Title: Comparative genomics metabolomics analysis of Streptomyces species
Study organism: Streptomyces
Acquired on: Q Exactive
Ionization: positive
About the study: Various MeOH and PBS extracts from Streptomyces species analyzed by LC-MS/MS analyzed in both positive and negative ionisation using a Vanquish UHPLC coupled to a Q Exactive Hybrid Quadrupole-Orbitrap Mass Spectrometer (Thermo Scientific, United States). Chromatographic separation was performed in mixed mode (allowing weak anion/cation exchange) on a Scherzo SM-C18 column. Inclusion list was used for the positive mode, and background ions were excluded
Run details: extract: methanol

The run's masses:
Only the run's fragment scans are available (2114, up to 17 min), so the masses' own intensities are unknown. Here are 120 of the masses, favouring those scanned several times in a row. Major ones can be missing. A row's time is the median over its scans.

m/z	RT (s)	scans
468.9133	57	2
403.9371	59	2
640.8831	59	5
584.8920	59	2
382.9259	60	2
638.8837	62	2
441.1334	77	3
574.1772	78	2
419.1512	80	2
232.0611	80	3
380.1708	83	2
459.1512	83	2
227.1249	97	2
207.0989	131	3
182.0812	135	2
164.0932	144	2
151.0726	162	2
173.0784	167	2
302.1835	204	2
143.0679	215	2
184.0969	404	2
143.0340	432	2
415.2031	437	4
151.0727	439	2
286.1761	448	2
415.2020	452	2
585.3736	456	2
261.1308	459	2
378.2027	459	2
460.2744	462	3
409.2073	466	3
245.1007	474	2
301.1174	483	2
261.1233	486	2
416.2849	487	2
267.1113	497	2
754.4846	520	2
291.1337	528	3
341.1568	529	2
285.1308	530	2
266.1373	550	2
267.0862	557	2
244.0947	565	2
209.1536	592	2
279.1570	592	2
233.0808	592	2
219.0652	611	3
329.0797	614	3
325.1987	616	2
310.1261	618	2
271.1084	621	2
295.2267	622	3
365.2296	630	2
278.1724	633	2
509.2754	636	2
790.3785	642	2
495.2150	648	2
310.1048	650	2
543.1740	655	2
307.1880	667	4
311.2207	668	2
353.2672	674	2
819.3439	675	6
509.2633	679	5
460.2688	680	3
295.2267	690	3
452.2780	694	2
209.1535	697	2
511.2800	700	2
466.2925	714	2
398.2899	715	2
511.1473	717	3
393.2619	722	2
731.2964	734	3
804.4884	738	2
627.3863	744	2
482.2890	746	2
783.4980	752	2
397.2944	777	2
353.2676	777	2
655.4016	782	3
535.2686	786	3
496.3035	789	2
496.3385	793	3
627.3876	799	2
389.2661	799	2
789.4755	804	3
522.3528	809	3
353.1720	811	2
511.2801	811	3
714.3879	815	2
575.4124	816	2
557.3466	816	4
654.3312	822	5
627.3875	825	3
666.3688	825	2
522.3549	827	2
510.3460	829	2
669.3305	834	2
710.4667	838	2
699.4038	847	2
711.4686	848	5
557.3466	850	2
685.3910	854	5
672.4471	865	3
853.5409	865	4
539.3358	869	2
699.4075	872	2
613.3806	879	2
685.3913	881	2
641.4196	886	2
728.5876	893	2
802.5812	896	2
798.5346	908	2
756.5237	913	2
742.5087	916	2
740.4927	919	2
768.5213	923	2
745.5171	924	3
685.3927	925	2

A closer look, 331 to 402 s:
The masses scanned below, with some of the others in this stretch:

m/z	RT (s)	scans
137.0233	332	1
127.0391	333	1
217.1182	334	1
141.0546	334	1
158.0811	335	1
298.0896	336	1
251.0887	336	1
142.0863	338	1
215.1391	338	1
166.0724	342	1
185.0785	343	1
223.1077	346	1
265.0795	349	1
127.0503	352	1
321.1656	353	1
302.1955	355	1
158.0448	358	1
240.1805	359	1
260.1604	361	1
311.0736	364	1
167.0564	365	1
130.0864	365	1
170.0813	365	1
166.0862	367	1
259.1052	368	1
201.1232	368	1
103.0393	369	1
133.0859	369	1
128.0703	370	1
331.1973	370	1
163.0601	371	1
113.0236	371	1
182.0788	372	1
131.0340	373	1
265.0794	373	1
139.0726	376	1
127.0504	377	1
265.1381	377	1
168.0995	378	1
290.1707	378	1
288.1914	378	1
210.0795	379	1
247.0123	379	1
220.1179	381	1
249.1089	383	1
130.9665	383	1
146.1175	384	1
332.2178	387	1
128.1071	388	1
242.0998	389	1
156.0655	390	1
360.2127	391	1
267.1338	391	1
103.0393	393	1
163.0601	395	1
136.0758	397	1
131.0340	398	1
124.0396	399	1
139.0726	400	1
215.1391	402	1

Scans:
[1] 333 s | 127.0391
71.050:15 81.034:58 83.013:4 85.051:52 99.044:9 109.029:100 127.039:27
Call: Composition C6H7O3+; not identified further. Possibly formed in the source.
Assigned peaks: m/z 127.039 C6H7O3+ (precursor); m/z 109.029 C6H5O2+ (H2O lost); m/z 99.044 C5H7O2+ (CO lost); m/z 81.034 C5H5O+ (CH2O2 lost); m/z 71.050 C4H7O+ (C2O2 lost)

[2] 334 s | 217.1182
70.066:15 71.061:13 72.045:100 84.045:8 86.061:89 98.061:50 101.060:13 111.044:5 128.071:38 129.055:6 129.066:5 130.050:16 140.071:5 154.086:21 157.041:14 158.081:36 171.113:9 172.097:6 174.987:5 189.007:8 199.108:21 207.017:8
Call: Ion C9H17N2O4+, likely [M+H]+ of C9H16N2O4; structure open.
Structure candidates for C9H16N2O4 [M+H]+, most likely first: CC(=O)NCCCC(=O)NC(C)C(=O)O (in silico) (0.09); 4-(3-acetamidopropanoylamino)butanoic acid, CC(=O)NCCC(=O)NCCCC(=O)O (in silico) (0.06); none of these (0.85)
Assigned peaks: m/z 199.108 C9H15N2O3+ (H2O lost); m/z 172.097 C8H14NO3+ (CH3NO lost); m/z 171.113 C8H15N2O2+ (CH2O2 lost); m/z 158.081 C7H12NO3+ (C2H5NO lost); m/z 154.086 C8H12NO2+ (CH5NO2 lost); m/z 140.071 C7H10NO2+ (C2H7NO2 lost); m/z 130.050 C5H8NO3+ (C4H9NO lost); m/z 129.066 C5H9N2O2+ (C4H8O2 lost); m/z 129.055 C6H9O3+ (C3H8N2O lost); m/z 128.071 C6H10NO2+ (C3H7NO2 lost); m/z 111.044 C6H7O2+ (C3H10N2O2 lost); m/z 101.060 C5H9O2+ (C4H8N2O2 lost); m/z 98.061 C5H8NO+ (C4H9NO3 lost); m/z 86.061 C4H8NO+ (C5H9NO3 lost); m/z 84.045 C4H6NO+ (C5H11NO3 lost); m/z 72.045 C3H6NO+ (C6H11NO3 lost); m/z 71.061 C3H7N2+ (C6H10O4 lost); m/z 70.066 C4H8N+ (C5H9NO4 lost)

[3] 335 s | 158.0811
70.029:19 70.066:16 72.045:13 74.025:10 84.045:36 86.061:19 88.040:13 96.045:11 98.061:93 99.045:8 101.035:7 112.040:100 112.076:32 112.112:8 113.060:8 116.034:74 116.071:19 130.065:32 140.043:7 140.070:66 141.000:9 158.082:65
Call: Composition C7H12NO3+; not identified further. Possibly formed in the source.
Assigned peaks: m/z 158.082 C7H12NO3+ (precursor); m/z 140.070 C7H10NO2+ (H2O lost); m/z 116.071 C5H10NO2+ (C2H2O lost); m/z 116.034 C4H6NO3+ (C3H6 lost); m/z 113.060 C6H9O2+ (CH3NO lost); m/z 112.076 C6H10NO+ (CH2O2 lost); m/z 112.040 C5H6NO2+ (C2H6O lost); m/z 99.045 C5H7O2+ (C2H5NO lost); m/z 98.061 C5H8NO+ (C2H4O2 lost); m/z 96.045 C5H6NO+ (C2H6O2 lost); m/z 88.040 C3H6NO2+ (C4H6O lost); m/z 86.061 C4H8NO+ (C3H4O2 lost); m/z 84.045 C4H6NO+ (C3H6O2 lost); m/z 74.025 C2H4NO2+ (C5H8O lost); m/z 72.045 C3H6NO+ (C4H6O2 lost); m/z 70.066 C4H8N+ (C3H4O3 lost); m/z 70.029 C3H4NO+ (C4H8O2 lost)

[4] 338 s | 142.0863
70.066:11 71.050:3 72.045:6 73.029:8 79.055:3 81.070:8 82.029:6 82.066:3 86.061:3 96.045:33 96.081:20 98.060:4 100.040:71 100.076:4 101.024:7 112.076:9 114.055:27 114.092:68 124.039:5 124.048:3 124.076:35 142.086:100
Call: Composition C7H12NO2+; not identified further.
Assigned peaks: m/z 142.086 C7H12NO2+ (precursor); m/z 124.076 C7H10NO+ (H2O lost); m/z 114.092 C6H12NO+ (CO lost); m/z 114.055 C5H8NO2+ (C2H4 lost); m/z 112.076 C6H10NO+ (CH2O lost); m/z 100.076 C5H10NO+ (C2H2O lost); m/z 100.040 C4H6NO2+ (C3H6 lost); m/z 98.060 C5H8NO+ (C2H4O lost); m/z 96.081 C6H10N+ (CH2O2 lost); m/z 96.045 C5H6NO+ (C2H6O lost); m/z 86.061 C4H8NO+ (C3H4O lost); m/z 82.029 C4H4NO+ (C3H8O lost); m/z 81.070 C6H9+ (CH3NO2 lost); m/z 79.055 C6H7+ (CH5NO2 lost); m/z 73.029 C3H5O2+ (C4H7N lost); m/z 72.045 C3H6NO+ (C4H6O lost); m/z 71.050 C4H7O+ (C3H5NO lost); m/z 70.066 C4H8N+ (C3H4O2 lost)

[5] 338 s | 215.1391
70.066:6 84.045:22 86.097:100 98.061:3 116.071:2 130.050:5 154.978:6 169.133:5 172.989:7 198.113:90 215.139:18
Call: Ion C10H19N2O3+, likely [M+H]+ of C10H18N2O3; structure open. Class: Carboxylic acids and derivatives.
Structure candidates for C10H18N2O3 [M+H]+, most likely first: 2-amino-5-oxo-5-piperidin-1-ylpentanoic acid, NC(CCC(=O)N1CCCCC1)C(=O)O (in silico) (0.13); none of these (0.87)
Assigned peaks: m/z 215.139 C10H19N2O3+ (precursor); m/z 198.113 C10H16NO3+ (NH3 lost); m/z 169.133 C9H17N2O+ (CH2O2 lost); m/z 130.050 C5H8NO3+ (C5H11N lost); m/z 86.097 C5H12N+ (C5H7NO3 lost); m/z 84.045 C4H6NO+ (C6H13NO2 lost); m/z 70.066 C4H8N+ (C6H11NO3 lost)

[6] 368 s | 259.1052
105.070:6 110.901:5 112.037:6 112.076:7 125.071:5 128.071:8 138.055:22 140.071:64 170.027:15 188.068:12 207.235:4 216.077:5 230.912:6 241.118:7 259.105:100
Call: Ion C12H16N2NaO3+, likely [M+Na]+ of C12H16N2O3; structure open. This scan alone may not settle the call.
Assigned peaks: m/z 259.105 C12H16N2NaO3+ (precursor); m/z 188.068 C9H11NNaO2+ (C3H5NO lost); m/z 140.071 C7H10NO2+ (C5H6NNaO lost); m/z 138.055 C7H8NO2+ (C5H8NNaO lost); m/z 128.071 C6H10NO2+ (C6H6NNaO lost); m/z 125.071 C6H9N2O+ (C6H7NaO2 lost); m/z 112.076 C6H10NO+ (C6H6NNaO2 lost); m/z 112.037 C3H7NNaO2+ (C9H9NO lost); m/z 105.070 C8H9+ (C4H7N2NaO3 lost)

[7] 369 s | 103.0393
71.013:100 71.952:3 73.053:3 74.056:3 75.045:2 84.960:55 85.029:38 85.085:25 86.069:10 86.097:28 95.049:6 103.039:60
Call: Losses from the precursor: H2O to 85.029, CH4O to 71.013. Fragments with one fitting formula: 85.029 C4H5O2+, 71.013 C3H3O2+. No confident formula. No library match.

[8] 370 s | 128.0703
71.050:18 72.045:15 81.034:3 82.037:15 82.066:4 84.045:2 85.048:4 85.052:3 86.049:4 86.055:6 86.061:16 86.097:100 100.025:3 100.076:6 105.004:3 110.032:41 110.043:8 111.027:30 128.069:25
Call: Composition C6H10NO2+; not identified further. This scan alone may not settle the call.

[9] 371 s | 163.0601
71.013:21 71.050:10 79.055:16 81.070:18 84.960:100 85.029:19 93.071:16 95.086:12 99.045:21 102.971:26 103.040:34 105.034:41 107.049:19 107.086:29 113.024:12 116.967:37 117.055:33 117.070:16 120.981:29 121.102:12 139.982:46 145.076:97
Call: Composition C6H11O5+; not identified further. Much of the strong signal is not assigned to this ion.

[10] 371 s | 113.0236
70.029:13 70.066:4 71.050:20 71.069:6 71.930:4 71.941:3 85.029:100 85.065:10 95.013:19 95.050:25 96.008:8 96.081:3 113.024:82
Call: Ion formula probably C5H5O3+.
Assigned peaks: m/z 113.024 C5H5O3+ (precursor); m/z 95.013 C5H3O2+ (H2O lost); m/z 85.029 C4H5O2+ (CO lost)

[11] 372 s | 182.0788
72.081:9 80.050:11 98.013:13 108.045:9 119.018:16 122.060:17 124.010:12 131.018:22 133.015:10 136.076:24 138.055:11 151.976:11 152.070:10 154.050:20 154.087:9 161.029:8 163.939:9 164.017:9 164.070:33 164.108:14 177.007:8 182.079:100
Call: Composition C7H13NNaO3+; not identified further. This ion alone may not settle the call.

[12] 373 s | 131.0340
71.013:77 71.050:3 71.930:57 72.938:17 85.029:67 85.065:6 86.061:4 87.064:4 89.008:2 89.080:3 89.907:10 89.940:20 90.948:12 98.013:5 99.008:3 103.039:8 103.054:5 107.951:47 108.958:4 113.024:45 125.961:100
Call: Ion C5H7O4+, likely [M+H]+ of C5H6O4; structure open. Much of the strong signal is not assigned to this ion.

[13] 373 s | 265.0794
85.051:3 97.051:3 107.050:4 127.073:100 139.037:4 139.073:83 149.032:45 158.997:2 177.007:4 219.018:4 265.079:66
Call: Composition C10H14N2NaO5+; not identified further. Class: Pyrimidine nucleosides.
Assigned peaks: m/z 265.079 C10H14N2NaO5+ (precursor); m/z 149.032 C5H6N2NaO2+ (C5H8O3 lost); m/z 139.037 C5H8NaO3+ (C5H6N2O2 lost)

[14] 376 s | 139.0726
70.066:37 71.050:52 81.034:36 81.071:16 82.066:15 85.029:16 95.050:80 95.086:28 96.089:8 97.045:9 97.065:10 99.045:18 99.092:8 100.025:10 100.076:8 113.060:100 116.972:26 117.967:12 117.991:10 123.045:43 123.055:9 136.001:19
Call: Ion formula probably C4H7N6+. Possibly formed in the source. Much of the strong signal is not assigned to this ion.

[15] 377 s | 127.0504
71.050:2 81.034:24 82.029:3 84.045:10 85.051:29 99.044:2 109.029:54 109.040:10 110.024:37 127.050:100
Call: Composition C5H7N2O2+; not identified further.

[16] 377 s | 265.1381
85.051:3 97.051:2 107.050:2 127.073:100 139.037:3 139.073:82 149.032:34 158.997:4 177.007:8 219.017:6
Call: Tentatively Nc1nc(N)nc(NCNc2nc(N)nc(N)n2)n1 or a related isomer (C7H12N12, [M+H]+).
Structure candidates for C7H12N12 [M+H]+, most likely first: Nc1nc(N)nc(NCNc2nc(N)nc(N)n2)n1 (0.41); none of these (0.59)

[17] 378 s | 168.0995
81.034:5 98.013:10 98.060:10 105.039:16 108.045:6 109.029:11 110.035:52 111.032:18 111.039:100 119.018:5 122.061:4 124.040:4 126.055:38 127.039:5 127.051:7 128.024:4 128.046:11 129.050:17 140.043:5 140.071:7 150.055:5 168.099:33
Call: Composition C7H15NNaO2+; not identified further. This ion alone may not settle the call.

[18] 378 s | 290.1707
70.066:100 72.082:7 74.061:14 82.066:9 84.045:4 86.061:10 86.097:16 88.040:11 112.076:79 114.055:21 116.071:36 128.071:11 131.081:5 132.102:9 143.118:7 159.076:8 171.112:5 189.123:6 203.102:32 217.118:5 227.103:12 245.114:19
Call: Ion formula probably C12H24N3O5+.
Assigned peaks: m/z 245.114 C10H17N2O5+ (C2H7N lost); m/z 227.103 C10H15N2O4+; m/z 217.118 C9H17N2O4+ (C3H7NO lost); m/z 203.102 C8H15N2O4+ (C4H9NO lost); m/z 189.123 C8H17N2O3+ (C4H7NO2 lost); m/z 171.112 C8H15N2O2+ (C4H9NO3 lost); m/z 159.076 C6H11N2O3+ (C6H13NO2 lost); m/z 143.118 C7H15N2O+ (C5H9NO4 lost); m/z 132.102 C6H14NO2+ (C6H10N2O3 lost); m/z 131.081 C5H11N2O2+ (C7H13NO3 lost); m/z 128.071 C6H10NO2+ (C6H14N2O3 lost); m/z 116.071 C5H10NO2+ (C7H14N2O3 lost); m/z 114.055 C5H8NO2+ (C7H16N2O3 lost); m/z 112.076 C6H10NO+ (C6H14N2O4 lost); m/z 88.040 C3H6NO2+; m/z 86.097 C5H12N+; m/z 86.061 C4H8NO+; m/z 84.045 C4H6NO+; m/z 82.066 C5H8N+; m/z 74.061 C3H8NO+; m/z 72.082 C4H10N+; m/z 70.066 C4H8N+

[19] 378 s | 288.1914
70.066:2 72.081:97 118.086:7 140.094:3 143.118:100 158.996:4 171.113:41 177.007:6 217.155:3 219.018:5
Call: Likely Ala-Val-Val, CC(N)C(=O)NC(C(=O)NC(C(=O)O)C(C)C)C(C)C or a close isomer (C13H25N3O4, [M+H]+).
Assigned peaks: m/z 171.113 C8H15N2O2+ (C5H11NO2 lost); m/z 143.118 C7H15N2O+ (C6H11NO3 lost); m/z 118.086 C5H12NO2+ (C8H14N2O2 lost); m/z 72.081 C4H10N+

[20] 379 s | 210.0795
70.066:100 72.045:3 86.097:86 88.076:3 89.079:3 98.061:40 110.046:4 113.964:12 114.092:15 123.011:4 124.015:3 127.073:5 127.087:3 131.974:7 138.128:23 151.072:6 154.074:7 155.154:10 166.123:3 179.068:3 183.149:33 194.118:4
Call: Ion formula probably C7H16NO4S+.
Structure candidates for C7H15NO4S [M+H]+, most likely first: 3[N-Morpholino]propane sulfonic acid, O=S(=O)(O)CCCN1CCOCC1 (0.18); none of these (0.82)
Assigned peaks: m/z 123.011 C3H7O3S+ (C4H9NO lost); m/z 114.092 C6H12NO+ (CH4O3S lost); m/z 98.061 C5H8NO+; m/z 86.097 C5H12N+ (C2H4O4S lost); m/z 70.066 C4H8N+ (C3H8O4S lost)

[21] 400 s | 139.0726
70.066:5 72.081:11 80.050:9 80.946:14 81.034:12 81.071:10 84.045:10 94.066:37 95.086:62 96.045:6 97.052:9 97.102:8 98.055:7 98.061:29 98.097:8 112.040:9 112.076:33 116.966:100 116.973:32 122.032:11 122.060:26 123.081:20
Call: Ion formula probably C4H7N6+. Possibly formed in the source. Much of the strong signal is not assigned to this ion.

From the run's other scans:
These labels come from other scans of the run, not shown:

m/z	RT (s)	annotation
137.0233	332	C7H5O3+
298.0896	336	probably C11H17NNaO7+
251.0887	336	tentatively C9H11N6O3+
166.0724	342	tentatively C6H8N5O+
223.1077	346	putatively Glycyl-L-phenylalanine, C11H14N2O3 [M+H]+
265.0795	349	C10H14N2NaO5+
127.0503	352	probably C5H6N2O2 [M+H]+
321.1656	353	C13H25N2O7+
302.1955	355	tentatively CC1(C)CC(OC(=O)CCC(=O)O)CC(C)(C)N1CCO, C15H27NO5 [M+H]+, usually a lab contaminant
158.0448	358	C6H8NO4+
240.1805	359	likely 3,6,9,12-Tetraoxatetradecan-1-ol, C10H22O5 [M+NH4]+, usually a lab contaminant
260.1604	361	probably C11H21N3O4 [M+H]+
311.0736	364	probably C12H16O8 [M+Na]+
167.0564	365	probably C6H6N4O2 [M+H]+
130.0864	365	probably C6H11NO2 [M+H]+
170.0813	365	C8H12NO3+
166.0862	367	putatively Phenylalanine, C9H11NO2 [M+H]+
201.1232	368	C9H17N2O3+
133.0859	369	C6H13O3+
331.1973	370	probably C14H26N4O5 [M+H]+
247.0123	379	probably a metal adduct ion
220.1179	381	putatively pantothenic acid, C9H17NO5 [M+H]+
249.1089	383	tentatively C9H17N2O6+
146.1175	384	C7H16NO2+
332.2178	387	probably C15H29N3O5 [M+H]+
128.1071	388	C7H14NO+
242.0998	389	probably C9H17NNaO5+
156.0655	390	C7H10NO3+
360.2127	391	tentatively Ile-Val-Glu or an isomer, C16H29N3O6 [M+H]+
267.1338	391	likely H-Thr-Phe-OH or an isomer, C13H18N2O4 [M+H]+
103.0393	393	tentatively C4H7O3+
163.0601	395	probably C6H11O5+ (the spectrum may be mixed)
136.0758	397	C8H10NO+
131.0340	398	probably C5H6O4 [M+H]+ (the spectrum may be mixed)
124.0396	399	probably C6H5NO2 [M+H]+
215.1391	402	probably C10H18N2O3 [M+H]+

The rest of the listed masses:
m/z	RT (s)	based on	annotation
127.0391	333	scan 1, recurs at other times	C6H7O3+ (perhaps background, or a peak's tail)
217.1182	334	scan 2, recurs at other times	probably C9H16N2O4 [M+H]+ (perhaps background, or a peak's tail)
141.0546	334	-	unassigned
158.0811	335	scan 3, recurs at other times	C7H12NO3+ (perhaps background, or a peak's tail)
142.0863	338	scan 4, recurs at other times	C7H12NO2+ (perhaps background, or a peak's tail)
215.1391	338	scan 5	probably C10H18N2O3 [M+H]+
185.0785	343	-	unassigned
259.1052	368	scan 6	probably C12H16N2O3 [M+Na]+
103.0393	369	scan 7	unassigned
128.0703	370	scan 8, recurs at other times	probably C6H10NO2+ (perhaps background, or a peak's tail)
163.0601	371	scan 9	probably C6H11O5+ (the spectrum may be mixed)
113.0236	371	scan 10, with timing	probably [M+H-H2O]+ of the molecule that gives 131.0340 (C5H6O4)
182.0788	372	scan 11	probably C7H13NNaO3+
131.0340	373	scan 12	probably C5H6O4 [M+H]+ (the spectrum may be mixed)
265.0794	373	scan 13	C10H14N2NaO5+
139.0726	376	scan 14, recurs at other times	tentatively C4H7N6+ (the spectrum may be mixed) (perhaps background, or a peak's tail)
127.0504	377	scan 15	probably C5H7N2O2+
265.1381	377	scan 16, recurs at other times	tentatively Nc1nc(N)nc(NCNc2nc(N)nc(N)n2)n1 or an isomer, C7H12N12 [M+H]+, usually a lab contaminant (perhaps background, or a peak's tail)
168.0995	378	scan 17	probably C7H15NNaO2+
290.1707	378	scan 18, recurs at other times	tentatively C12H24N3O5+ (perhaps background, or a peak's tail)
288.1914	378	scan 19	likely Ala-Val-Val or an isomer, C13H25N3O4 [M+H]+
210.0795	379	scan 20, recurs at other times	tentatively C7H16NO4S+ (perhaps background, or a peak's tail)
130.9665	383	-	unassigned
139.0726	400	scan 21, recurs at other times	tentatively C4H7N6+ (the spectrum may be mixed) (perhaps background, or a peak's tail)

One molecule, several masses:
- At 373 s, 2 masses probably come from one molecule, C5H6O4: 131.0340 [M+H]+ and 113.0236 [M+H-H2O]+.